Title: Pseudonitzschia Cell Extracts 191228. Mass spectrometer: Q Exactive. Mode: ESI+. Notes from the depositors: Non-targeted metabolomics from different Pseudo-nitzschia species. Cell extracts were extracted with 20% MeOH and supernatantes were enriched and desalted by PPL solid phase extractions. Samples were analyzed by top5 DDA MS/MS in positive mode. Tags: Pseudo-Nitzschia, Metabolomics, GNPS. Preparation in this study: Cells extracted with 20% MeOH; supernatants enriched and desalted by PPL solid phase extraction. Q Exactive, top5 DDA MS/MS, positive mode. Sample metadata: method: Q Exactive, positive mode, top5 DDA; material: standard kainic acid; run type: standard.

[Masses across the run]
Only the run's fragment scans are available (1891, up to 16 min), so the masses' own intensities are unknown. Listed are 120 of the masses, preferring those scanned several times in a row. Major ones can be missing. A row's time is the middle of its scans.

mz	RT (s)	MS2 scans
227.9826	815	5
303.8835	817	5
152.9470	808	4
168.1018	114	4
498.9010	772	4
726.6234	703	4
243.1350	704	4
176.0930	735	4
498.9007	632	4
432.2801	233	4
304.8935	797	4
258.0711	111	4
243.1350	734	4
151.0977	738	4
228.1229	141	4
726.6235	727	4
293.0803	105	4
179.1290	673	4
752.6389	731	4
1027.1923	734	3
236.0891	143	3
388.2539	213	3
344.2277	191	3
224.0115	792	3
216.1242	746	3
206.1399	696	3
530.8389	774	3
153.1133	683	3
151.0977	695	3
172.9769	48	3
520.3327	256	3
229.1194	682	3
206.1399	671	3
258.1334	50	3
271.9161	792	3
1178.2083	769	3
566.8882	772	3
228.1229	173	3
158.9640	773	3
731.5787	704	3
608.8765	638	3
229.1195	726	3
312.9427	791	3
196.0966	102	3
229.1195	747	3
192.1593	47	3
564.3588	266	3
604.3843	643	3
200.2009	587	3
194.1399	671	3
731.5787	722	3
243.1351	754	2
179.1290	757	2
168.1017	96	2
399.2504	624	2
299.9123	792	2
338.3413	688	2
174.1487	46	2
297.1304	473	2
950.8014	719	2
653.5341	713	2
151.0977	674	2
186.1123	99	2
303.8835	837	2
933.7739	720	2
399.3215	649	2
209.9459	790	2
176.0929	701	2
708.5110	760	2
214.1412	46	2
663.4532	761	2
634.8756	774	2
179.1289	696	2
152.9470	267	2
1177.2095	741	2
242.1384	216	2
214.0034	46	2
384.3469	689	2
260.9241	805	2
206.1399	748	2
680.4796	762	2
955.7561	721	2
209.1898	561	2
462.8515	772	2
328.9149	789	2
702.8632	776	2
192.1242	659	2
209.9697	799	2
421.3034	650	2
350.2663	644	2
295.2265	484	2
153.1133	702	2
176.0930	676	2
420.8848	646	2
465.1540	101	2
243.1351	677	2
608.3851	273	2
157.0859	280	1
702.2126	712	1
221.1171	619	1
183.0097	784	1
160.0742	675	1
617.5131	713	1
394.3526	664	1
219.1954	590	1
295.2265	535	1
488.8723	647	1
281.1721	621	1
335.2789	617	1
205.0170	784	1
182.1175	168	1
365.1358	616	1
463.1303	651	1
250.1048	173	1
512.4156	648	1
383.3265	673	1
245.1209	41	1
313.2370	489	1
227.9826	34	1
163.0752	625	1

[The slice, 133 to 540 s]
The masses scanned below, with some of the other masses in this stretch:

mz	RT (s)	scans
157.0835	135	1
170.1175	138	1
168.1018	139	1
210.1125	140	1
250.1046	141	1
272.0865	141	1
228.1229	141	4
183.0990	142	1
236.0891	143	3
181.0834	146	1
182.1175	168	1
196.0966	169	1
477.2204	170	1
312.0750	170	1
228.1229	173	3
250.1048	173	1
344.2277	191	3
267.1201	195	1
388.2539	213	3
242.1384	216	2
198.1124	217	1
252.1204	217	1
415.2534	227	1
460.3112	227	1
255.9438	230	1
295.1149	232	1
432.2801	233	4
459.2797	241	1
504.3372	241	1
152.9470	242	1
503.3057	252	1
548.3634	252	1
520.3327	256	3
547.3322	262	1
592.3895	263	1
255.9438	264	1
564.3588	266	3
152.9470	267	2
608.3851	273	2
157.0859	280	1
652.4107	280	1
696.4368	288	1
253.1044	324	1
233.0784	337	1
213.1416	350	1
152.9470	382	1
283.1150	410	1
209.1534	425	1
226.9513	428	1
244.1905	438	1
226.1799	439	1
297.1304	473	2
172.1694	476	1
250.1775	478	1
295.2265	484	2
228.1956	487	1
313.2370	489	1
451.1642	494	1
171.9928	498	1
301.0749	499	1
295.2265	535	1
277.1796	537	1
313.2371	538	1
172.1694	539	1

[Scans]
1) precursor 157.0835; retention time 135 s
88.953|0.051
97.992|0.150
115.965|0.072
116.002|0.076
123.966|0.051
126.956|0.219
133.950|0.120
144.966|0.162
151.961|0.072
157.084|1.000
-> Unknown.

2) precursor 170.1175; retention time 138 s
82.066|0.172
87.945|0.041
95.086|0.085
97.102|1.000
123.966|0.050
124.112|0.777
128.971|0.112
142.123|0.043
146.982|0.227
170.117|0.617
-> Likely formula C9H15NO2 ([M+H]+, ion C9H16NO2+). (p = 0.94).
Assigned peaks:
- 82.066 = C5H8N+
- 95.086 = C7H11+
- 97.102 = C7H13+
- 124.112 = C8H14N+
- 142.123 = C8H16NO+
- 170.117 = C9H16NO2+ precursor

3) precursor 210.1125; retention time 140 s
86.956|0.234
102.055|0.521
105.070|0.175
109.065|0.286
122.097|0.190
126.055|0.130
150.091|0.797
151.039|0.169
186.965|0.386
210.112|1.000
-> Ion formula C11H16NO3+; adduct and structure open. (p = 0.96).
Assigned peaks:
- 102.055 = C4H8NO2+
- 105.070 = C8H9+
- 109.065 = C7H9O+
- 122.097 = C8H12N+
- 126.055 = C6H8NO2+
- 150.091 = C9H12NO+
- 151.039 = C8H7O3+
- 210.112 = C11H16NO3+ precursor

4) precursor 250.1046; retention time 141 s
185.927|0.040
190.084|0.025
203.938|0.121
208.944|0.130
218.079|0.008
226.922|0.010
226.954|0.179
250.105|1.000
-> Ion formula C11H17NNaO4+; adduct and structure open. This ion alone may not settle the call.

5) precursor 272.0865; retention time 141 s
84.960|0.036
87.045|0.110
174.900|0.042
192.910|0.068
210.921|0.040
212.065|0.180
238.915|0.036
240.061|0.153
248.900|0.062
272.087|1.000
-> Losses from the precursor: CH4O to 240.061, C2H4O2 to 212.065.

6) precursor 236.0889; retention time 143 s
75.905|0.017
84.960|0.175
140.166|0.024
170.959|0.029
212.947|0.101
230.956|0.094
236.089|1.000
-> Tentative composition C10H15NNaO4+. This ion alone may not settle the call.

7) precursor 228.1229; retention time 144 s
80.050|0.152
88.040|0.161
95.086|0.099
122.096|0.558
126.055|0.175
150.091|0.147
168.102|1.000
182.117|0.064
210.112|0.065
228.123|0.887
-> Likely formula C11H17NO4 ([M+H]+, ion C11H18NO4+). (p = 0.71). Likely class: Carboxylic acids and derivatives.
Assigned peaks:
- 80.050 = C5H6N+
- 88.040 = C3H6NO2+
- 95.086 = C7H11+
- 122.096 = C8H12N+
- 126.055 = C6H8NO2+
- 150.091 = C9H12NO+
- 168.102 = C9H14NO2+
- 182.117 = C10H16NO2+
- 210.112 = C11H16NO3+
- 228.123 = C11H18NO4+ precursor

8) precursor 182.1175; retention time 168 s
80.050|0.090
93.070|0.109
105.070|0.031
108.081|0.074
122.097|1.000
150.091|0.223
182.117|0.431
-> Ion formula C10H16NO2+; adduct and structure open. Possibly formed in the source. (p = 1.00).
Assigned peaks:
- 80.050 = C5H6N+
- 93.070 = C7H9+
- 108.081 = C7H10N+
- 122.097 = C8H12N+
- 150.091 = C9H12NO+
- 182.117 = C10H16NO2+ precursor

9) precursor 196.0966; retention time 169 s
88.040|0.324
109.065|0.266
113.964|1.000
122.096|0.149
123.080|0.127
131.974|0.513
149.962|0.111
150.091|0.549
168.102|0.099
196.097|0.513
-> Ion formula C10H14NO3+; adduct and structure open.

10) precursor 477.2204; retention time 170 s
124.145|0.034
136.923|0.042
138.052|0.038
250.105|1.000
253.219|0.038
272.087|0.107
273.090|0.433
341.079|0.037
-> Likely formula C11H17NO4 ([2M+Na]+, ion C22H34N2NaO8+). (p = 0.85). Likely class: Carboxylic acids and derivatives. This ion alone may not settle the call.
Assigned peaks:
- 250.105 = C11H17NNaO4+

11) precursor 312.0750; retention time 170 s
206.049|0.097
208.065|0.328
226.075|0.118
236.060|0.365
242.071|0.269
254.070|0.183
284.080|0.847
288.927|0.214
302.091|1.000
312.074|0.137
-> Losses from the precursor: CO to 284.080, C3H2O3 to 226.075.

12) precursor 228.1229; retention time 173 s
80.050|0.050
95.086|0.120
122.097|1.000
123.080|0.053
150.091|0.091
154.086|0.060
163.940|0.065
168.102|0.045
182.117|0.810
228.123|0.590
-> Comes out with scan 10, and the two masses fit one molecule, C11H17NO4, as [2M+Na]+ there and [M+H]+ here. The ion is then C11H18NO4+.
Chance of each structure for C11H17NO4 [M+H]+:
- C=C(C)C1CNC(C(=O)O)C1CC(=O)OC (in silico), p=0.15
- none of these, p=0.85
Assigned peaks:
- 80.050 = C5H6N+
- 95.086 = C7H11+
- 122.097 = C8H12N+
- 123.080 = C8H11O+
- 150.091 = C9H12NO+
- 154.086 = C8H12NO2+
- 168.102 = C9H14NO2+
- 182.117 = C10H16NO2+
- 228.123 = C11H18NO4+ precursor

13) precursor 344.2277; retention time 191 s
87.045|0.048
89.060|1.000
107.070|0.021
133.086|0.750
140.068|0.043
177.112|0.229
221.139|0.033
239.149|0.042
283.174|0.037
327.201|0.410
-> [M+NH4]+ of C14H30O8: heptaethylene glycol, OCCOCCOCCOCCOCCOCCOCCO. (p = 0.96). Likely class: Organooxygen compounds.
Chance of each structure for C14H30O8 [M+NH4]+:
- heptaethylene glycol, OCCOCCOCCOCCOCCOCCOCCO, p=0.96
- none of these, p=0.04
Assigned peaks:
- 87.045 = C4H7O2+
- 89.060 = C4H9O2+
- 133.086 = C6H13O3+
- 177.112 = C8H17O4+
- 239.149 = C10H23O6+

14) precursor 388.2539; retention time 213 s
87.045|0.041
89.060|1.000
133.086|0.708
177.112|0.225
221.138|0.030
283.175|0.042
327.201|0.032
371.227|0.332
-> [M+NH4]+ of C16H34O9: Octaethylene glycol, OCCOCCOCCOCCOCCOCCOCCOCCO. (p = 0.92). Likely class: Organooxygen compounds.
Chance of each structure for C16H34O9 [M+NH4]+:
- Octaethylene glycol, OCCOCCOCCOCCOCCOCCOCCOCCO, p=0.92
- none of these, p=0.08
Assigned peaks:
- 87.045 = C4H7O2+
- 89.060 = C4H9O2+
- 133.086 = C6H13O3+
- 177.112 = C8H17O4+
- 371.227 = C16H35O9+

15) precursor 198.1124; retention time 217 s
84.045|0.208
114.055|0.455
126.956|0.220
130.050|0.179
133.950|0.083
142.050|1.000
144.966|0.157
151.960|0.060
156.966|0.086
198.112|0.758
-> Losses from the precursor: C4H8 to 142.050, C5H8 to 130.050. Formula candidates: C10H16NO3+, score 0.79. The first would be C10H15NO3 as [M+H]+. If C10H16NO3+: peaks explained: 142.050 C6H8NO3+, 130.050 C5H8NO3+, 114.055 C5H8NO2+, 84.045 C4H6NO+.

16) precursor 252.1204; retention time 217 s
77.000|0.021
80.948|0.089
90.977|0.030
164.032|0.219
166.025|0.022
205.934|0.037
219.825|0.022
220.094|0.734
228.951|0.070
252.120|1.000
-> Likely formula C11H19NO4 ([M+Na]+, ion C11H19NNaO4+). (p = 0.86).
Assigned peaks:
- 164.032 = C6H7NNaO3+
- 220.094 = C10H15NNaO3+
- 252.120 = C11H19NNaO4+ precursor

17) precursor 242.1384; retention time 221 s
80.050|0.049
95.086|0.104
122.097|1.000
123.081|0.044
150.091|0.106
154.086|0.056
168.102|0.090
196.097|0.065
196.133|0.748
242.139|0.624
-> Likely formula C12H19NO4 ([M+H]+, ion C12H20NO4+). (p = 0.92). Likely class: Carboxylic acids and derivatives.
Chance of each structure for C12H19NO4 [M+H]+:
- C=C(C)C1CNC(C(=O)O)C1CC(=O)OCC (in silico), p=0.14
- C=C(C)C1CNC(C(=O)OC)C1CC(=O)OC, p=0.04
- none of these, p=0.82
Assigned peaks:
- 80.050 = C5H6N+
- 95.086 = C7H11+
- 122.097 = C8H12N+
- 123.081 = C8H11O+
- 150.091 = C9H12NO+
- 154.086 = C8H12NO2+
- 168.102 = C9H14NO2+
- 196.097 = C10H14NO3+
- 196.133 = C11H18NO2+
- 242.139 = C12H20NO4+ precursor

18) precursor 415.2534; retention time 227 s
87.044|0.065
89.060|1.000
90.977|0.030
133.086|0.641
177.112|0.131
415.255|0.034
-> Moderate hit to Nonaethylene glycol, OCCOCCOCCOCCOCCOCCOCCOCCOCCO; C18H38O10 as [M+H]+. The formula is firmer than the structure. Compound class: Organic oxygen compounds / Organooxygen compounds.
Assigned peaks:
- 87.044 = C4H7O2+
- 89.060 = C4H9O2+
- 133.086 = C6H13O3+
- 177.112 = C8H17O4+
- 415.255 = C18H39O10+ precursor

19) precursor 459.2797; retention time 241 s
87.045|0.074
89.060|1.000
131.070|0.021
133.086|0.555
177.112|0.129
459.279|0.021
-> [M+H]+ of C20H42O11: decaethylene glycol, OCCOCCOCCOCCOCCOCCOCCOCCOCCOCCO. (p = 0.92). Likely class: Organooxygen compounds.
Chance of each structure for C20H42O11 [M+H]+:
- decaethylene glycol, OCCOCCOCCOCCOCCOCCOCCOCCOCCOCCO, p=0.92
- none of these, p=0.08
Assigned peaks:
- 87.045 = C4H7O2+
- 89.060 = C4H9O2+
- 133.086 = C6H13O3+
- 177.112 = C8H17O4+
- 459.279 = C20H43O11+ precursor

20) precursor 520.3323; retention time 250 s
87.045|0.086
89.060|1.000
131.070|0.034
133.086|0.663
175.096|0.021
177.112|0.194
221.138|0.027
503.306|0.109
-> [M+NH4]+ of undecaethylene glycol (C22H46O12); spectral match. OCCOCCOCCOCCOCCOCCOCCOCCOCCOCCOCCO. Class: Organooxygen compounds.
Assigned peaks:
- 87.045 = C4H7O2+
- 89.060 = C4H9O2+
- 131.070 = C6H11O3+
- 133.086 = C6H13O3+
- 175.096 = C8H15O4+
- 177.112 = C8H17O4+
- 221.138 = C10H21O5+

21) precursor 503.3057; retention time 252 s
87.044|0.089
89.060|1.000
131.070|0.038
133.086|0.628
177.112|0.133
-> Elutes with scan 20, and the two masses fit one molecule, C22H46O12, as [M+NH4]+ there and [M+H]+ here. C22H46O12, seen as [M+H]+. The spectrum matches undecaethylene glycol, OCCOCCOCCOCCOCCOCCOCCOCCOCCOCCOCCO (MSI level 2). Belongs to Organic oxygen compounds > Organooxygen compounds.
Assigned peaks:
- 87.044 = C4H7O2+
- 89.060 = C4H9O2+
- 131.070 = C6H11O3+
- 133.086 = C6H13O3+
- 177.112 = C8H17O4+

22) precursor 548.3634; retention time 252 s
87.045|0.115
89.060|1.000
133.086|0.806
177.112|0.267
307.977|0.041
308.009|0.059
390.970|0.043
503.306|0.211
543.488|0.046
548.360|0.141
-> Likely formula C24H50O12 ([M+NH4]+, ion C24H54NO12+). (p = 0.93). Likely class: Organooxygen compounds.
Chance of each structure for C24H50O12 [M+NH4]+:
- CCOCCOCCOCCOCCOCCOCCOCCOCCOCCOCCOCCO (in silico), p=0.13
- none of these, p=0.87
Assigned peaks:
- 87.045 = C4H7O2+
- 89.060 = C4H9O2+
- 133.086 = C6H13O3+
- 177.112 = C8H17O4+
- 548.360 = C24H54NO12+ precursor

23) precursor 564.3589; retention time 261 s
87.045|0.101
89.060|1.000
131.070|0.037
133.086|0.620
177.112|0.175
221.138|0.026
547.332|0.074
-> Level 2: dodecaethylene glycol | C24H50O13 | [M+NH4]+ | OCCOCCOCCOCCOCCOCCOCCOCCOCCOCCOCCOCCO. Belongs to Organic oxygen compounds / Organooxygen compounds.
Assigned peaks:
- 87.045 = C4H7O2+
- 89.060 = C4H9O2+
- 131.070 = C6H11O3+
- 133.086 = C6H13O3+
- 177.112 = C8H17O4+
- 221.138 = C10H21O5+
- 547.332 = C24H51O13+

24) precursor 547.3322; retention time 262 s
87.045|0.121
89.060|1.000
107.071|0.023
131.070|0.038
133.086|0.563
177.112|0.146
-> Elutes with scan 23, and together they fit one molecule, C24H50O13, as [M+NH4]+ there and [M+H]+ here. [M+H]+ of C24H50O13, probably dodecaethylene glycol, OCCOCCOCCOCCOCCOCCOCCOCCOCCOCCOCCOCCO. (p = 0.84). Likely class: Organooxygen compounds.
Chance of each structure for C24H50O13 [M+H]+:
- dodecaethylene glycol, OCCOCCOCCOCCOCCOCCOCCOCCOCCOCCOCCOCCO, p=0.84
- none of these, p=0.16
Assigned peaks:
- 87.045 = C4H7O2+
- 89.060 = C4H9O2+
- 133.086 = C6H13O3+
- 177.112 = C8H17O4+

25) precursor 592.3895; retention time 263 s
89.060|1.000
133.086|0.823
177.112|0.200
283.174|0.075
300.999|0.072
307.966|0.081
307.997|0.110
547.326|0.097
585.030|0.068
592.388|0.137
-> Likely formula C26H54O13 ([M+NH4]+, ion C26H58NO13+). (p = 0.74). Likely class: Organooxygen compounds.
Assigned peaks:
- 89.060 = C4H9O2+
- 133.086 = C6H13O3+
- 177.112 = C8H17O4+
- 592.388 = C26H58NO13+ precursor

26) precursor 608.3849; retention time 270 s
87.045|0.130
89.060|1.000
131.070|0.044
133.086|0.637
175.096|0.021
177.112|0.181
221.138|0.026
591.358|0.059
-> Level 3: C26H54O14 | [M+NH4]+ | HO-PEG13-OH or isomer | C(COCCOCCO)OCCOCCOCCOCCOCCOCCOCCOCCOCCOCCO.
Assigned peaks:
- 87.045 = C4H7O2+
- 89.060 = C4H9O2+
- 133.086 = C6H13O3+
- 177.112 = C8H17O4+
- 221.138 = C10H21O5+

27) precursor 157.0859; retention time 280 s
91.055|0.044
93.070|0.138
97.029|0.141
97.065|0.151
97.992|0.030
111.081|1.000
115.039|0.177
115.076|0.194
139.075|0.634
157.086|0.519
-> Level 3: related to the [M+H-H2O]+ ion of 3,4-dihydroxyphenylglycol, OCC(O)c1ccc(O)c(O)c1, with +H4 (+4.0313 Da). Ion formula C8H13O3+. The scaffold is a hypothesis.
Assigned peaks:
- 93.070 = C7H9+
- 97.065 = C6H9O+
- 111.081 = C7H11O+
- 115.076 = C6H11O2+
- 139.075 = C8H11O2+
- 157.086 = C8H13O3+ precursor

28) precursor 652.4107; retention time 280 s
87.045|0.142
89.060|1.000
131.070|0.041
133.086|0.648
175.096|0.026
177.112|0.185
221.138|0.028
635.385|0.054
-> Formula C28H58O15, ion [M+NH4]+. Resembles HO-PEG14-OH (OCCOCCOCCOCCOCCOCCOCCOCCOCCOCCOCCOCCOCCOCCO) but not peak for peak; possibly an isomer.
Assigned peaks:
- 87.045 = C4H7O2+
- 89.060 = C4H9O2+
- 131.070 = C6H11O3+
- 133.086 = C6H13O3+
- 175.096 = C8H15O4+
- 177.112 = C8H17O4+
- 221.138 = C10H21O5+
- 635.385 = C28H59O15+

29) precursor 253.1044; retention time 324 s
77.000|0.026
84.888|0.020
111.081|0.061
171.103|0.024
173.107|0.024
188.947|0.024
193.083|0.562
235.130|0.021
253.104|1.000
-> Likely formula C11H18O5 ([M+Na]+, ion C11H18NaO5+). (p = 0.97).
Assigned peaks:
- 77.000 = C3H2NaO+
- 111.081 = C7H11O+
- 171.103 = C9H15O3+
- 193.083 = C9H14NaO3+
- 253.104 = C11H18NaO5+ precursor

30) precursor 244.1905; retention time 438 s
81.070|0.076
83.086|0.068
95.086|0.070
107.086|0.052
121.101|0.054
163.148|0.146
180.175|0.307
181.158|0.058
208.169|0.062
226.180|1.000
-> Likely formula C13H25NO3 ([M+H]+, ion C13H26NO3+). (p = 0.99). Likely class: Fatty Acyls.
Chance of each structure for C13H25NO3 [M+H]+:
- 13-amino-13-oxotridecanoic acid, NC(=O)CCCCCCCCCCCC(=O)O (in silico), p=0.21
- none of these, p=0.79
Assigned peaks:
- 81.070 = C6H9+
- 83.086 = C6H11+
- 95.086 = C7H11+
- 107.086 = C8H11+
- 121.101 = C9H13+
- 163.148 = C12H19+
- 180.175 = C12H22N+
- 181.158 = C12H21O+
- 208.169 = C13H22NO+
- 226.180 = C13H24NO2+

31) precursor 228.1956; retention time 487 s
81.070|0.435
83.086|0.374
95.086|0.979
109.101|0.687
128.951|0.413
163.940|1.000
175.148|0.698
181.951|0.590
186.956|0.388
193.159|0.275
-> Ion formula C13H26NO2+; adduct and structure open. (p = 1.00).
Assigned peaks:
- 81.070 = C6H9+
- 83.086 = C6H11+
- 95.086 = C7H11+
- 109.101 = C8H13+
- 175.148 = C13H19+
- 193.159 = C13H21O+

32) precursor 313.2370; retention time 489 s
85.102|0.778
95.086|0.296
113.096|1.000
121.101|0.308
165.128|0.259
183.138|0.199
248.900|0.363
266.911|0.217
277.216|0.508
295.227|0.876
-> Ion formula C18H33O4+; adduct and structure open. (p = 0.99).
Assigned peaks:
- 85.102 = C6H13+
- 95.086 = C7H11+
- 113.096 = C7H13O+
- 121.101 = C9H13+
- 165.128 = C11H17O+
- 183.138 = C11H19O2+
- 277.216 = C18H29O2+
- 295.227 = C18H31O3+

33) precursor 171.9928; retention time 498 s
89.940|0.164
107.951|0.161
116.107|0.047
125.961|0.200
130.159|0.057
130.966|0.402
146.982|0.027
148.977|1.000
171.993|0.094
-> Likely inorganic or metal-containing ion. (p = 0.80)

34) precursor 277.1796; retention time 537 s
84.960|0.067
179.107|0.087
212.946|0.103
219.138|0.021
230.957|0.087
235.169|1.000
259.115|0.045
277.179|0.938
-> Ion formula C17H25O3+; adduct and structure open. (p = 0.99).
Assigned peaks:
- 179.107 = C11H15O2+
- 235.169 = C15H23O2+
- 277.179 = C17H25O3+ precursor

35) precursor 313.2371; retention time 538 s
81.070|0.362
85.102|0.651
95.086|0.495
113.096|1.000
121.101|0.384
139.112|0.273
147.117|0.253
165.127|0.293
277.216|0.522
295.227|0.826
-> Ion formula C18H33O4+; adduct and structure open. (p = 0.99).
Assigned peaks:
- 81.070 = C6H9+
- 85.102 = C6H13+
- 95.086 = C7H11+
- 113.096 = C7H13O+
- 121.101 = C9H13+
- 139.112 = C9H15O+
- 147.117 = C11H15+
- 165.127 = C11H17O+
- 295.227 = C18H31O3+

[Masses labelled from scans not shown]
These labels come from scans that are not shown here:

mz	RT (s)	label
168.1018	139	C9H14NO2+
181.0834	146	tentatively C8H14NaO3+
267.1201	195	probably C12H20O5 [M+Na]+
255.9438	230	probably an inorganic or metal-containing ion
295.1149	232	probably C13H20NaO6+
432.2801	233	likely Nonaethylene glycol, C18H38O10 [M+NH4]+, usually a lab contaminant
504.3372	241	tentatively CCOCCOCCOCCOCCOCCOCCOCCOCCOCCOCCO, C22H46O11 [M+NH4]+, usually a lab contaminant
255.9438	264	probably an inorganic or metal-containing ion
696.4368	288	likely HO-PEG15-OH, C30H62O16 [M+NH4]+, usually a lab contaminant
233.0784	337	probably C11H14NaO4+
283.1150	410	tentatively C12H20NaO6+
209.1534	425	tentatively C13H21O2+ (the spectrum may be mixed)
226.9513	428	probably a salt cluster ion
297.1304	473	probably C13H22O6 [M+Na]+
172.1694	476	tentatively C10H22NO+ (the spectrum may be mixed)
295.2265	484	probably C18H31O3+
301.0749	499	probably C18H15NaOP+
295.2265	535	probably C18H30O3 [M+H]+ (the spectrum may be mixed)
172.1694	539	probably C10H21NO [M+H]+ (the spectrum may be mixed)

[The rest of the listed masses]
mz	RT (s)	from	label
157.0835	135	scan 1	no label
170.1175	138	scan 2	probably C9H15NO2 [M+H]+
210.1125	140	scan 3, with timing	probably [M+H-H2O]+ of the molecule that gives 228.1229 (C11H17NO4)
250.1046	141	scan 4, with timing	probably [M+Na]+ of the molecule that gives 228.1229 (C11H17NO4)
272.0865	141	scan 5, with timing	probably [M+2Na-H]+ of the molecule that gives 228.1229 (C11H17NO4)
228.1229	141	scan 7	probably C11H17NO4 [M+H]+
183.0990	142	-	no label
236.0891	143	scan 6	tentatively C10H15NNaO4+
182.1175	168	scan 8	C10H16NO2+
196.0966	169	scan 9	probably C10H14NO3+
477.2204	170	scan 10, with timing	probably [2M+Na]+ of the molecule that gives 228.1229 (C11H17NO4)
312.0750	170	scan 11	no label
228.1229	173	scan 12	probably C11H17NO4 [M+H]+
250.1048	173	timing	probably [M+Na]+ of the molecule that gives 228.1229 (C11H17NO4)
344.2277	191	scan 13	heptaethylene glycol, C14H30O8 [M+NH4]+, usually a lab contaminant
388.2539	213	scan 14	Octaethylene glycol, C16H34O9 [M+NH4]+, usually a lab contaminant
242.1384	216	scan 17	probably C12H19NO4 [M+H]+
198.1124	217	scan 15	no label
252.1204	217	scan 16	probably C11H19NO4 [M+Na]+
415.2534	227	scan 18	tentatively Nonaethylene glycol or an isomer, C18H38O10 [M+H]+, usually a lab contaminant
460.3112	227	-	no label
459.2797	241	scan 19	decaethylene glycol, C20H42O11 [M+H]+, usually a lab contaminant
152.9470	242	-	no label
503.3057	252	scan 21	putatively undecaethylene glycol, C22H46O12 [M+H]+, usually a lab contaminant
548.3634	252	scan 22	probably C24H50O12 [M+NH4]+
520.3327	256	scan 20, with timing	probably [M+NH4]+ of the molecule that gives 503.3057 (putatively undecaethylene glycol), usually a lab contaminant
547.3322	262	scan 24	likely dodecaethylene glycol, C24H50O13 [M+H]+, usually a lab contaminant
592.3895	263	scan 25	probably C26H54O13 [M+NH4]+
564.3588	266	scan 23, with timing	probably [M+NH4]+ of the molecule that gives 547.3322 (likely dodecaethylene glycol), usually a lab contaminant
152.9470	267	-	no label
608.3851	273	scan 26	tentatively HO-PEG13-OH or an isomer, C26H54O14 [M+NH4]+, usually a lab contaminant
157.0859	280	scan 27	C8H13O3+
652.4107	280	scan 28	tentatively HO-PEG14-OH or an isomer, C28H58O15 [M+NH4]+, usually a lab contaminant
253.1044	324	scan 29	probably C11H18O5 [M+Na]+
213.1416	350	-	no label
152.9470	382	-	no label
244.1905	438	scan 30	probably C13H25NO3 [M+H]+
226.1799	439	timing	probably [M+H-H2O]+ of the molecule that gives 244.1905 (C13H25NO3)
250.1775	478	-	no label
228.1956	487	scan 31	C13H26NO2+
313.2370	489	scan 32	C18H33O4+
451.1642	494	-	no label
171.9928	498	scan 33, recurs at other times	probably an inorganic or metal-containing ion (perhaps background, or a peak's tail)
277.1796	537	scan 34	C17H25O3+
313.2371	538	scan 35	C18H33O4+

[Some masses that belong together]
- At 141 s, 4 masses probably come from one molecule, C11H17NO4: 228.1229 [M+H]+, 250.1046 [M+Na]+, 210.1125 [M+H-H2O]+ and 272.0865 [M+2Na-H]+.
- At 173 s, 3 masses probably come from one molecule, C11H17NO4: 228.1229 [M+H]+, 250.1048 [M+Na]+ and 477.2204 [2M+Na]+.
- At 252 s, 2 masses probably come from one molecule, putatively undecaethylene glycol (C22H46O12), usually a lab contaminant: 503.3057 [M+H]+ and 520.3327 [M+NH4]+.
- At 262 s, 2 masses probably come from one molecule, likely dodecaethylene glycol (C24H50O13), usually a lab contaminant: 547.3322 [M+H]+ and 564.3588 [M+NH4]+.
- At 438 s, 2 masses probably come from one molecule, C13H25NO3: 244.1905 [M+H]+ and 226.1799 [M+H-H2O]+.